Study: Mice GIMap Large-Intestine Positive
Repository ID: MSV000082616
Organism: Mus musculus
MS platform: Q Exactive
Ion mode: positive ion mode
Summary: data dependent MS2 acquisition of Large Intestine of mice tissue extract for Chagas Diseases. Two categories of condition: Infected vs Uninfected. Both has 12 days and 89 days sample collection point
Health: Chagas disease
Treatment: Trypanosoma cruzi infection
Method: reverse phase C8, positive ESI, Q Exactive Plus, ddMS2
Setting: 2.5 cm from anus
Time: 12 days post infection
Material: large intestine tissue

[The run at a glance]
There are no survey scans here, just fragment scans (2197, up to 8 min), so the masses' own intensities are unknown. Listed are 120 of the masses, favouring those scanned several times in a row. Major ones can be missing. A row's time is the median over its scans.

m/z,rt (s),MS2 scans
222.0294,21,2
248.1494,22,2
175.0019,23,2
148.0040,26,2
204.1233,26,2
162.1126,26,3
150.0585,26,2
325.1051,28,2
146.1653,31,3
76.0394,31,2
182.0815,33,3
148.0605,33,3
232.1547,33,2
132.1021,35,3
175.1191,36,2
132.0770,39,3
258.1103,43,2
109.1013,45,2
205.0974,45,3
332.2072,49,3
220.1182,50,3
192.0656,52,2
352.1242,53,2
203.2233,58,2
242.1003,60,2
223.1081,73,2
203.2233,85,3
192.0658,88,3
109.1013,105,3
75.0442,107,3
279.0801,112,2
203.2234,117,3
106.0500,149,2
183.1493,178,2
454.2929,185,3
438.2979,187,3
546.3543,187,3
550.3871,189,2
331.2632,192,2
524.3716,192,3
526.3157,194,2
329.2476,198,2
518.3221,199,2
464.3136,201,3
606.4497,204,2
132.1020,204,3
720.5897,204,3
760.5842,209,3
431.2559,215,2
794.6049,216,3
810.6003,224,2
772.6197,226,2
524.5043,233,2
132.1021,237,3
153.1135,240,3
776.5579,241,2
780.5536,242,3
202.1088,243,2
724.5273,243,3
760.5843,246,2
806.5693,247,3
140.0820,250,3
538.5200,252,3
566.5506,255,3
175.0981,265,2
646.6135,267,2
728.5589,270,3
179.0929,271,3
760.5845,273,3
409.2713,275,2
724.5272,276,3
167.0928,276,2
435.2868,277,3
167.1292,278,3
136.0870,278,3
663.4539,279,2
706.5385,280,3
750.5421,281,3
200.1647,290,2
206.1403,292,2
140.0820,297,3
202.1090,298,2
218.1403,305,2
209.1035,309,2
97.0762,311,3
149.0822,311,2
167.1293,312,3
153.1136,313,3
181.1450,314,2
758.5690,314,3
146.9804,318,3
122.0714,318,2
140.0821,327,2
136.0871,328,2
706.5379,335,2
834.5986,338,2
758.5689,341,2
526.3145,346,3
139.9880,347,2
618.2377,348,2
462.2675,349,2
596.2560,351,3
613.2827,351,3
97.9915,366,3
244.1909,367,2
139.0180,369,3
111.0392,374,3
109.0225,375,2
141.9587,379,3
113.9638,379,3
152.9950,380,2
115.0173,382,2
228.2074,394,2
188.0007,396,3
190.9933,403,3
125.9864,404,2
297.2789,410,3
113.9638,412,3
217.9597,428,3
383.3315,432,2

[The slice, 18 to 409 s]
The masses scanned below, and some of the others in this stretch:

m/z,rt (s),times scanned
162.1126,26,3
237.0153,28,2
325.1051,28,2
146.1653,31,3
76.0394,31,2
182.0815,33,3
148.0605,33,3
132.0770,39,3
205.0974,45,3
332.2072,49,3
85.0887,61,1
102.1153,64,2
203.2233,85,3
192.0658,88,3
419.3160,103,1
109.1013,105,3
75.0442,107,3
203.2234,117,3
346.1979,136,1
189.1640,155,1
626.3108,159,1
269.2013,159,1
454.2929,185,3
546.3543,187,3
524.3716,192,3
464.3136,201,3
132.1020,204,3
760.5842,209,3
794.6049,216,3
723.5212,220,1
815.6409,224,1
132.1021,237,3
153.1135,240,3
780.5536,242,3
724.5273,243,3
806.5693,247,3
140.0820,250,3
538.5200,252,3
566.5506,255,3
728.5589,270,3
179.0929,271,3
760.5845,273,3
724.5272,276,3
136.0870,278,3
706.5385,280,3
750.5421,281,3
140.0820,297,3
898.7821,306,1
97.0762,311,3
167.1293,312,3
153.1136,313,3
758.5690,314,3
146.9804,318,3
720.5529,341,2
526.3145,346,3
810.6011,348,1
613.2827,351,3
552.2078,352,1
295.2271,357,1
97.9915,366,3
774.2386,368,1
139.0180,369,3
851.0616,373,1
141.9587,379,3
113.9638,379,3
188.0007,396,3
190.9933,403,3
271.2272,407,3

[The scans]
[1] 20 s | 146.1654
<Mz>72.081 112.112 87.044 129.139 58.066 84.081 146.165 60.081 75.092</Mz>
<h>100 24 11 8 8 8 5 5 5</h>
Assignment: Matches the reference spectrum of spermidine. Formula C7H19N3, ion [M+H]+, structure NCCCCNCCCN. Class: Organonitrogen compounds.
Fragment ions: 58.066: C3H8N+ (loss of C4H12N2); 72.081: C4H10N+ (piece *CCCCN); 75.092: C3H11N2+ (loss of C4H9N); 129.139: C7H17N2+ (loss of NH3); 146.165: C7H20N3+ precursor

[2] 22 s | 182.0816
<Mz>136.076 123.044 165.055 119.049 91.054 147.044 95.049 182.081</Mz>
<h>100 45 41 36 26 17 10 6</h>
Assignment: C9H11NO3, seen as [M+H]+. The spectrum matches Tyrosine, NC(Cc1ccc(O)cc1)C(=O)O (MSI level 2). Regioisomers cannot be ruled out by MS2. Compound class: Organic acids and derivatives / Carboxylic acids and derivatives.
Fragment ions: 91.054: C7H7+ (loss of C2H5NO3); 95.049: C6H7O+ (loss of C3H5NO2); 119.049: C8H7O+ (loss of CH5NO2); 123.044: C7H7O2+ (loss of C2H5NO); 136.076: C8H10NO+ (loss of CH2O2); 147.044: C9H7O2+ (loss of H2O + NH3); 165.055: C9H9O3+ (loss of NH3); 182.081: C9H12NO3+ precursor

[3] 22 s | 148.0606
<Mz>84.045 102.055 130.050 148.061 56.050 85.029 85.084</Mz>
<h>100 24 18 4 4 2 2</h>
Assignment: [M+H]+ of glutamic acid (C5H9NO4); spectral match. NC(CCC(=O)O)C(=O)O. (Organic acids and derivatives > Carboxylic acids and derivatives).
Fragment ions: 56.050: C3H6N+ (loss of C2H4O4); 84.045: C4H6NO+ (loss of CH2O2 + H2O); 85.029: C4H5O2+ (loss of CH5NO2); 102.055: C4H8NO2+ (loss of CH2O2); 130.050: C5H8NO3+ (loss of H2O); 148.061: C5H10NO4+ precursor

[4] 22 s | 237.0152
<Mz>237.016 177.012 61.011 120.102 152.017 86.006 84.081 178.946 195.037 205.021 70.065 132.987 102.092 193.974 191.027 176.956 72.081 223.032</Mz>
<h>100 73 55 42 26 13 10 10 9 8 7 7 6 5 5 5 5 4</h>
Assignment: Ion C10H9N2OS2+, likely [M+H]+ of C10H8N2OS2; structure open.
Structure candidates for C10H8N2OS2 [M+H]+, most likely first: 2-(4,5-dihydro-1,3-thiazol-2-yl)-1,3-benzothiazol-6-ol, Oc1ccc2nc(C3=NCCS3)sc2c1, p=0.45; 2-(4,5-dihydro-1,3-thiazol-2-yl)-1,2-benzothiazol-3-one, O=c1c2ccccc2sn1C1=NCCS1, p=0.06; 2-(4,5-dihydro-1,3-thiazol-2-yl)-1,3-benzothiazol-4-ol, Oc1cccc2sc(C3=NCCS3)nc12, p=0.05; not listed, p=0.44
Fragment ions: 61.011: C2H5S+; 86.006: C3H4NS+; 152.017: C7H6NOS+ (loss of C3H3NS); 177.012: C8H5N2OS+ (loss of C2H4S); 191.027: C9H7N2OS+ (loss of CH2S); 237.016: C10H9N2OS2+ precursor

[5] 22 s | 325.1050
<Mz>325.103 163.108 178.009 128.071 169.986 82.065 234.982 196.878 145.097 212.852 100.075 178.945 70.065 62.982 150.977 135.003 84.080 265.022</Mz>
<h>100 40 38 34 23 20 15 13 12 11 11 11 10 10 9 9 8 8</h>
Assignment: Small ions: 163.108 C6H15N2O3+, 145.097 C6H13N2O2+, 128.071 C6H10NO2+, 100.075 C5H10NO+, 84.080 C5H10N+, 82.065 C5H8N+, 70.065 C4H8N+. Commonly read as 84.080 (lysine or pipecolate immonium), 70.065 (proline immonium), though other structures fit.

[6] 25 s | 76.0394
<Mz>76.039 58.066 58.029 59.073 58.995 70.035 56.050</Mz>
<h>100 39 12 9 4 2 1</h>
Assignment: Ion C2H6NO2+, likely [M+H]+ of C2H5NO2; structure open.

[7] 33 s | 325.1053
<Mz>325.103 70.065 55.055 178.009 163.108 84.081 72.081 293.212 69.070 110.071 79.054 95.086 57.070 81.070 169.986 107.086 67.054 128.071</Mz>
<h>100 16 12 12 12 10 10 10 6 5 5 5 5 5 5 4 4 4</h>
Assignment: Small ions: 163.108 C6H15N2O3+, 128.071 C6H10NO2+, 110.071 C5H8N3+, 107.086 C8H11+, 95.086 C7H11+, 84.081 C5H10N+, 81.070 C6H9+, 79.054 C6H7+, 72.081 C4H10N+, 70.065 C4H8N+, 69.070 C5H9+, 67.054 C5H7+, 57.070 C4H9+, 55.055 C4H7+. Commonly read as 110.071 (histidine immonium), 84.081 (lysine or pipecolate immonium), 70.065 (proline immonium), though other structures fit.

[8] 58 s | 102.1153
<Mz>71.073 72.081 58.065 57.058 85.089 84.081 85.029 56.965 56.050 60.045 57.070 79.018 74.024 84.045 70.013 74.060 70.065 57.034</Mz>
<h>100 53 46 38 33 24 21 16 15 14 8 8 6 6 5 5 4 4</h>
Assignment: Precursor loses NH3 to 85.089, CH5N to 71.073, C2H7N to 57.058. Small ions: 72.081 C4H10N+, 58.065 C3H8N+, 57.070 C4H9+.

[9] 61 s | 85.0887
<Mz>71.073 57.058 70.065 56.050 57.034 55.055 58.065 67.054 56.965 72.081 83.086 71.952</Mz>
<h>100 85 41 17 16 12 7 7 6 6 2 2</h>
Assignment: Precursor loses C2H4 to 57.058. Small ions: 72.081 C4H10N+, 70.065 C4H8N+, 58.065 C3H8N+, 56.050 C3H6N+, 55.055 C4H7+. Commonly read as 70.065 (proline immonium), though other structures fit.

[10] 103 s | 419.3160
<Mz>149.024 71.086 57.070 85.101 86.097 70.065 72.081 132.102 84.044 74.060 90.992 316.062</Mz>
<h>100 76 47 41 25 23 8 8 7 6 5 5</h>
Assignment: Small ions: 132.102 C6H14NO2+, 86.097 C5H12N+, 85.101 C6H13+, 84.044 C4H6NO+, 74.060 C3H8NO+, 72.081 C4H10N+, 71.086 C5H11+, 70.065 C4H8N+, 57.070 C4H9+. Commonly read as 86.097 (leucine or isoleucine immonium), 70.065 (proline immonium), though other structures fit.

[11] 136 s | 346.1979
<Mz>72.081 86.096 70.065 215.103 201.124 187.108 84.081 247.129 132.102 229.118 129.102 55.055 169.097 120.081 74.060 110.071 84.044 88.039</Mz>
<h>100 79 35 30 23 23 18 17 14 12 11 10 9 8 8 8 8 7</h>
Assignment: Ion C15H28N3O6+, likely [M+H]+ of C15H27N3O6; structure open.
Structure candidates for C15H27N3O6 [M+H]+, most likely first: Leu-Asp-Val, CC(C)CC(N)C(=O)NC(CC(=O)O)C(=O)NC(C(=O)O)C(C)C, p=0.06; Val-Asp-Ile, CCC(C)C(NC(=O)C(CC(=O)O)NC(=O)C(N)C(C)C)C(=O)O, p=0.05; Val-Asp-Leu, CC(C)CC(NC(=O)C(CC(=O)O)NC(=O)C(N)C(C)C)C(=O)O, p=0.05; not listed, p=0.84
Fragment ions: 55.055: C4H7+; 70.065: C4H8N+; 72.081: C4H10N+; 74.060: C3H8NO+; 84.044: C4H6NO+; 84.081: C5H10N+; 86.096: C5H12N+; 88.039: C3H6NO2+; 110.071: C5H8N3+; 120.081: C8H10N+; 129.102: C6H13N2O+; 132.102: C6H14NO2+; 169.097: C8H13N2O2+; 187.108: C8H15N2O3+; 201.124: C9H17N2O3+; 215.103: C9H15N2O4+; 229.118: C10H17N2O4+; 247.129: C10H19N2O5+ (loss of C5H9NO)

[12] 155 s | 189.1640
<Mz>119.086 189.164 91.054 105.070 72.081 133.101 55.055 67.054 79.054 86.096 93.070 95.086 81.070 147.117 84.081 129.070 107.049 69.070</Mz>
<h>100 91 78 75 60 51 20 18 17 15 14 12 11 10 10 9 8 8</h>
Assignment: Precursor loses C3H6 to 147.117, C4H8 to 133.101. Small ions: 147.117 C11H15+, 133.101 C10H13+, 119.086 C9H11+, 105.070 C8H9+, 95.086 C7H11+, 93.070 C7H9+, 91.054 C7H7+, 81.070 C6H9+, 79.054 C6H7+, 69.070 C5H9+, 67.054 C5H7+, 55.055 C4H7+. Commonly read as 91.054 (benzyl or tropylium), though other structures fit.

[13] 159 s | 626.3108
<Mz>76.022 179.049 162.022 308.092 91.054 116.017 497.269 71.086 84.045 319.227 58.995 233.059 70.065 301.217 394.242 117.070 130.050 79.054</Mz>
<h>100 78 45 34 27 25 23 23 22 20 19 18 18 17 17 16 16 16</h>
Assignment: Ion C30H48N3O9S+, likely [M+H]+ of C30H47N3O9S; structure open. Likely class: Carboxylic acids and derivatives.
Structure candidates for C30H47N3O9S [M+H]+, most likely first: CCCCCC(=O)CC(C=CCC=CCC=CCCCC(=O)O)SCC(NC(=O)CCC(N)C(=O)O)C(=O)NCC(=O)O (in silico), p=0.12; CCCCCC(O)C(C=CC=CC=CCC=CCCCC(=O)O)N(CC(=O)O)C(=O)C(CS)NC(=O)CCC(N)C(=O)O, p=0.07; LTC4, CCCCCC=CCC=CC=CC=CC(SCC(NC(=O)CCC(N)C(=O)O)C(=O)NCC(=O)O)C(O)CCCC(=O)O, p=0.07; CCCCCC=CCC=CC=CC=CC(NC(CCC(=O)NC(CS)C(=O)NCC(=O)O)C(=O)O)C(O)CCCC(=O)O, p=0.04; not listed, p=0.70
Fragment ions: 58.995: C2H3S+; 70.065: C4H8N+; 71.086: C5H11+; 76.022: C2H6NS+; 79.054: C6H7+; 84.045: C4H6NO+; 91.054: C7H7+; 116.017: C4H6NOS+; 117.070: C9H9+; 130.050: C5H8NO3+; 162.022: C5H8NO3S+; 301.217: C20H29O2+; 319.227: C20H31O3+; 394.242: C22H36NO3S+; 497.269: C25H41N2O6S+

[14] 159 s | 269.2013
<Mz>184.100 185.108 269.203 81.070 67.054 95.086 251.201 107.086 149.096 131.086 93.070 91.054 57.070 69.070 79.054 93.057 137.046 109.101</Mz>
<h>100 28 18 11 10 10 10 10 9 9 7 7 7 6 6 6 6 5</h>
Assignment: Likely 6PPD, CC(C)CC(C)Nc1ccc(Nc2ccccc2)cc1 (C18H24N2, [M+H]+). Likely class: Organonitrogen compounds.
Structure candidates for C18H24N2 [M+H]+, most likely first: 6PPD, CC(C)CC(C)Nc1ccc(Nc2ccccc2)cc1, p=0.82; N-(4-Methylpentan-2-yl)-N-phenylbenzene-1,4-diamine, CC(C)CC(C)N(c1ccccc1)c1ccc(N)cc1, p=0.07; 4-N-(3-methylpentan-2-yl)-1-N-phenylbenzene-1,4-diamine, CCC(C)C(C)Nc1ccc(Nc2ccccc2)cc1, p=0.04; not listed, p=0.07
Fragment ions: 57.070: C4H9+ (piece *CC(C)C); 67.054: C5H7+; 69.070: C5H9+; 79.054: C6H7+; 81.070: C6H9+; 91.054: C7H7+; 93.070: C7H9+; 95.086: C7H11+; 107.086: C8H11+; 109.101: C8H13+; 131.086: C10H11+; 184.100: C12H12N2+•; 185.108: C12H13N2+ (loss of C6H12); 269.203: C18H25N2+ precursor

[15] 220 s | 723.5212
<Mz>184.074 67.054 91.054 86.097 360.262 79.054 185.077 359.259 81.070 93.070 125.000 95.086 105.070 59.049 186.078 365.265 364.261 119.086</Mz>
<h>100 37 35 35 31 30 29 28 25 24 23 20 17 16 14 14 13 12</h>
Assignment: Small ions: 119.086 C9H11+, 105.070 C8H9+, 95.086 C7H11+, 93.070 C7H9+, 91.054 C7H7+, 86.097 C5H12N+, 81.070 C6H9+, 79.054 C6H7+, 67.054 C5H7+, 59.049 C3H7O+. Commonly read as 91.054 (benzyl or tropylium), though other structures fit.

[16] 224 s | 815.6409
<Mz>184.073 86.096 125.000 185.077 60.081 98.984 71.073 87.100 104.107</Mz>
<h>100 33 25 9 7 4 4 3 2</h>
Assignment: Small ions: 86.096 C5H12N+, 60.081 C3H10N+.

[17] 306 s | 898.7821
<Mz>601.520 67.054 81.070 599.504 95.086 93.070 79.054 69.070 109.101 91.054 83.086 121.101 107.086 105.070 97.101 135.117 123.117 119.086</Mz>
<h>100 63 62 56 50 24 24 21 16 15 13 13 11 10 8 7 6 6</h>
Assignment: Best ion formula, uncertain: C57H104NO6+.
Fragment ions: 67.054: C5H7+; 69.070: C5H9+; 79.054: C6H7+; 81.070: C6H9+; 83.086: C6H11+; 91.054: C7H7+; 93.070: C7H9+; 95.086: C7H11+; 97.101: C7H13+; 105.070: C8H9+; 107.086: C8H11+; 109.101: C8H13+; 119.086: C9H11+; 121.101: C9H13+; 123.117: C9H15+; 135.117: C10H15+; 599.504: C39H67O4+; 601.520: C39H69O4+

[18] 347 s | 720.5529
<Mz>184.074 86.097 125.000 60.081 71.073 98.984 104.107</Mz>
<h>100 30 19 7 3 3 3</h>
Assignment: Lipid: PC 31:0 (C39H78NO8P, [M+H]+).
Fragment ions: 60.081: C3H10N+; 86.097: C5H12N+; 125.000: C2H6O4P+; 184.074: C5H15NO4P+

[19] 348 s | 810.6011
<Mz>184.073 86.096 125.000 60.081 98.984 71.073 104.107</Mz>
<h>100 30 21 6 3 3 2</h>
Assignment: [M+H]+ of PC 38:4, C46H84NO8P (rule-based lipid annotation).
Fragment ions: 60.081: C3H10N+; 86.096: C5H12N+; 125.000: C2H6O4P+; 184.073: C5H15NO4P+

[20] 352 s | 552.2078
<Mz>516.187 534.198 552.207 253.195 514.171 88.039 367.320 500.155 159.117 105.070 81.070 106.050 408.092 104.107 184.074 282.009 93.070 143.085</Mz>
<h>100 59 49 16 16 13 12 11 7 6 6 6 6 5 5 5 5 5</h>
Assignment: Formula only (level 4): ion C26H34NO12+; adduct uncertain.
Fragment ions: 81.070: C6H9+; 88.039: C3H6NO2+; 93.070: C7H9+; 104.107: C5H14NO+; 105.070: C8H9+; 106.050: C3H8NO3+; 143.085: C11H11+; 159.117: C12H15+; 253.195: C19H25+; 282.009: C7H8NO11+; 408.092: C18H18NO10+; 500.155: C25H26NO10+; 516.187: C26H30NO10+ (loss of 2 H2O); 534.198: C26H32NO11+ (loss of H2O); 552.207: C26H34NO12+ precursor

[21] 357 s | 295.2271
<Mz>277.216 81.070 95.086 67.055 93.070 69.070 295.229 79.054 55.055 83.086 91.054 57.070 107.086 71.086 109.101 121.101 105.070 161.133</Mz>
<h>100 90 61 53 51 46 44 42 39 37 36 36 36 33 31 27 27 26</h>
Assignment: The ion is C18H31O3+.
Fragment ions: 55.055: C4H7+; 57.070: C4H9+; 67.055: C5H7+; 69.070: C5H9+; 71.086: C5H11+; 79.054: C6H7+; 81.070: C6H9+; 83.086: C6H11+; 91.054: C7H7+; 93.070: C7H9+; 95.086: C7H11+; 105.070: C8H9+; 107.086: C8H11+; 109.101: C8H13+; 121.101: C9H13+; 161.133: C12H17+; 277.216: C18H29O2+ (loss of H2O); 295.229: C18H31O3+ precursor

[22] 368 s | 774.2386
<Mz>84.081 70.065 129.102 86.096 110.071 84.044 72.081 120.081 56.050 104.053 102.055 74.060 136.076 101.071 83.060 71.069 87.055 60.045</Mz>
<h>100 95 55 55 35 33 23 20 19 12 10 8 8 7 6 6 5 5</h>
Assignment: Small ions: 136.076 C8H10NO+, 129.102 C6H13N2O+, 120.081 C8H10N+, 110.071 C5H8N3+, 102.055 C4H8NO2+, 101.071 C4H9N2O+, 87.055 C3H7N2O+, 86.096 C5H12N+, 84.081 C5H10N+, 84.044 C4H6NO+, 83.060 C4H7N2+, 74.060 C3H8NO+, 72.081 C4H10N+, 70.065 C4H8N+, 56.050 C3H6N+. Commonly read as 120.081 (phenylalanine immonium), 110.071 (histidine immonium), 86.096 (leucine or isoleucine immonium), though other structures fit.

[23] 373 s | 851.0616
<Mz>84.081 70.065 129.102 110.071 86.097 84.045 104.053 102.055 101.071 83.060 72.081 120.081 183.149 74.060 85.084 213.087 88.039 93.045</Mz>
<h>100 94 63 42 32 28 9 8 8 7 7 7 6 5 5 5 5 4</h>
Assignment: Small ions: 129.102 C6H13N2O+, 120.081 C8H10N+, 110.071 C5H8N3+, 102.055 C4H8NO2+, 101.071 C4H9N2O+, 86.097 C5H12N+, 84.081 C5H10N+, 84.045 C4H6NO+, 83.060 C4H7N2+, 74.060 C3H8NO+, 72.081 C4H10N+, 70.065 C4H8N+. Commonly read as 110.071 (histidine immonium), 86.097 (leucine or isoleucine immonium), 84.081 (lysine or pipecolate immonium), though other structures fit.

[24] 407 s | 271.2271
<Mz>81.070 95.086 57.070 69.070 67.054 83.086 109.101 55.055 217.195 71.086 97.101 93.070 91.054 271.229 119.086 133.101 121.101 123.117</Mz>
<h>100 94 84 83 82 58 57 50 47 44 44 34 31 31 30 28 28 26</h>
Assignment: Precursor loses 3 H2O to 217.195. Small ions: 123.117 C9H15+, 109.101 C8H13+, 97.101 C7H13+, 95.086 C7H11+, 83.086 C6H11+, 81.070 C6H9+, 71.086 C5H11+, 69.070 C5H9+, 67.054 C5H7+, 57.070 C4H9+, 55.055 C4H7+.

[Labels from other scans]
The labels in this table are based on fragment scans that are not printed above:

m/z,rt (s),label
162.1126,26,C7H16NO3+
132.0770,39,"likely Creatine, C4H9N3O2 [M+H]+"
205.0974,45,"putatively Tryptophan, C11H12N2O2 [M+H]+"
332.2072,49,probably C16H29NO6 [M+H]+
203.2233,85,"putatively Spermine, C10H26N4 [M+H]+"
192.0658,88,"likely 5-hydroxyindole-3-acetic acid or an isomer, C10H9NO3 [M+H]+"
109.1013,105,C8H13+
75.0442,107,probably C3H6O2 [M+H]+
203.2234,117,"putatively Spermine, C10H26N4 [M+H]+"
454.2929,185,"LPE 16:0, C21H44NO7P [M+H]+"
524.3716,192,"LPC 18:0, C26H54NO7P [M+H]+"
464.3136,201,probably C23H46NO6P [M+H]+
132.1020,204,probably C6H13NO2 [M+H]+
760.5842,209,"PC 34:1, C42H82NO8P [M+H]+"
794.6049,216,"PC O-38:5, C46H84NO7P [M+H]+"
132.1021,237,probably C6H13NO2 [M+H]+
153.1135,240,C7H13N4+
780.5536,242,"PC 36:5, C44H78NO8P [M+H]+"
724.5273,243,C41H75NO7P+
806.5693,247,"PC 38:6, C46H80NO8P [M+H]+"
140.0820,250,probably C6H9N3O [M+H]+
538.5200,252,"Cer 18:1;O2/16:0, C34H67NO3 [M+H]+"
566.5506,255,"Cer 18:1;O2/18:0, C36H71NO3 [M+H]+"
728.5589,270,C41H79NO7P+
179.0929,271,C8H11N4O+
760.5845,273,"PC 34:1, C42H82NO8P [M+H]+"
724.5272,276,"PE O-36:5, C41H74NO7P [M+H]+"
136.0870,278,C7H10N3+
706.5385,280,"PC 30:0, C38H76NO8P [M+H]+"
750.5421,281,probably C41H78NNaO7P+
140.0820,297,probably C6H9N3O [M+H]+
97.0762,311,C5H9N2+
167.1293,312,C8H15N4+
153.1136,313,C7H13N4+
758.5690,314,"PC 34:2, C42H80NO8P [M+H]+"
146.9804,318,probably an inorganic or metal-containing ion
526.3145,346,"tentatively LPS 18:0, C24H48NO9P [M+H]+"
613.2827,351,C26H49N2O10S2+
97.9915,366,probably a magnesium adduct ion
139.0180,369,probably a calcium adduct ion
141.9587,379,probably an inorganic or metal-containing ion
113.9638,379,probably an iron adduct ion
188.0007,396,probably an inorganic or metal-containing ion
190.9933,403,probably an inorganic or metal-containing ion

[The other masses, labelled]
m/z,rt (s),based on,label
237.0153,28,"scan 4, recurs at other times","probably C10H8N2OS2 [M+H]+ (perhaps background, or a peak's tail)"
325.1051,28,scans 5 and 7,unknown
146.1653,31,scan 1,"putatively spermidine, C7H19N3 [M+H]+"
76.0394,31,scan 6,probably C2H5NO2 [M+H]+
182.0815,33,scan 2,"putatively Tyrosine, C9H11NO3 [M+H]+"
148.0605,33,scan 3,"putatively glutamic acid, C5H9NO4 [M+H]+"
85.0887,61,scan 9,unknown
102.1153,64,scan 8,unknown
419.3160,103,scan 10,unknown
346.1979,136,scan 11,probably C15H27N3O6 [M+H]+
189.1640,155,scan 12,unknown
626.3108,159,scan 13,probably C30H47N3O9S [M+H]+
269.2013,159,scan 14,"likely 6PPD, C18H24N2 [M+H]+, usually a lab contaminant"
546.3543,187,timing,probably [M+Na]+ of the molecule that gives 524.3716 (LPC 18:0)
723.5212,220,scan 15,unknown
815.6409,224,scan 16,unknown
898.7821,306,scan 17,tentatively C57H104NO6+
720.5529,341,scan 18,"PC 31:0, C39H78NO8P [M+H]+"
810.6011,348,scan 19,"PC 38:4, C46H84NO8P [M+H]+"
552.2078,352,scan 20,C26H34NO12+
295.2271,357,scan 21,C18H31O3+
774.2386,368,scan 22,unknown
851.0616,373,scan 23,unknown
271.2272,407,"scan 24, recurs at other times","unknown (perhaps background, or a peak's tail)"

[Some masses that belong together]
- At 192 s, 2 masses probably come from one molecule, LPC 18:0 (C26H54NO7P): 524.3716 [M+H]+ and 546.3543 [M+Na]+.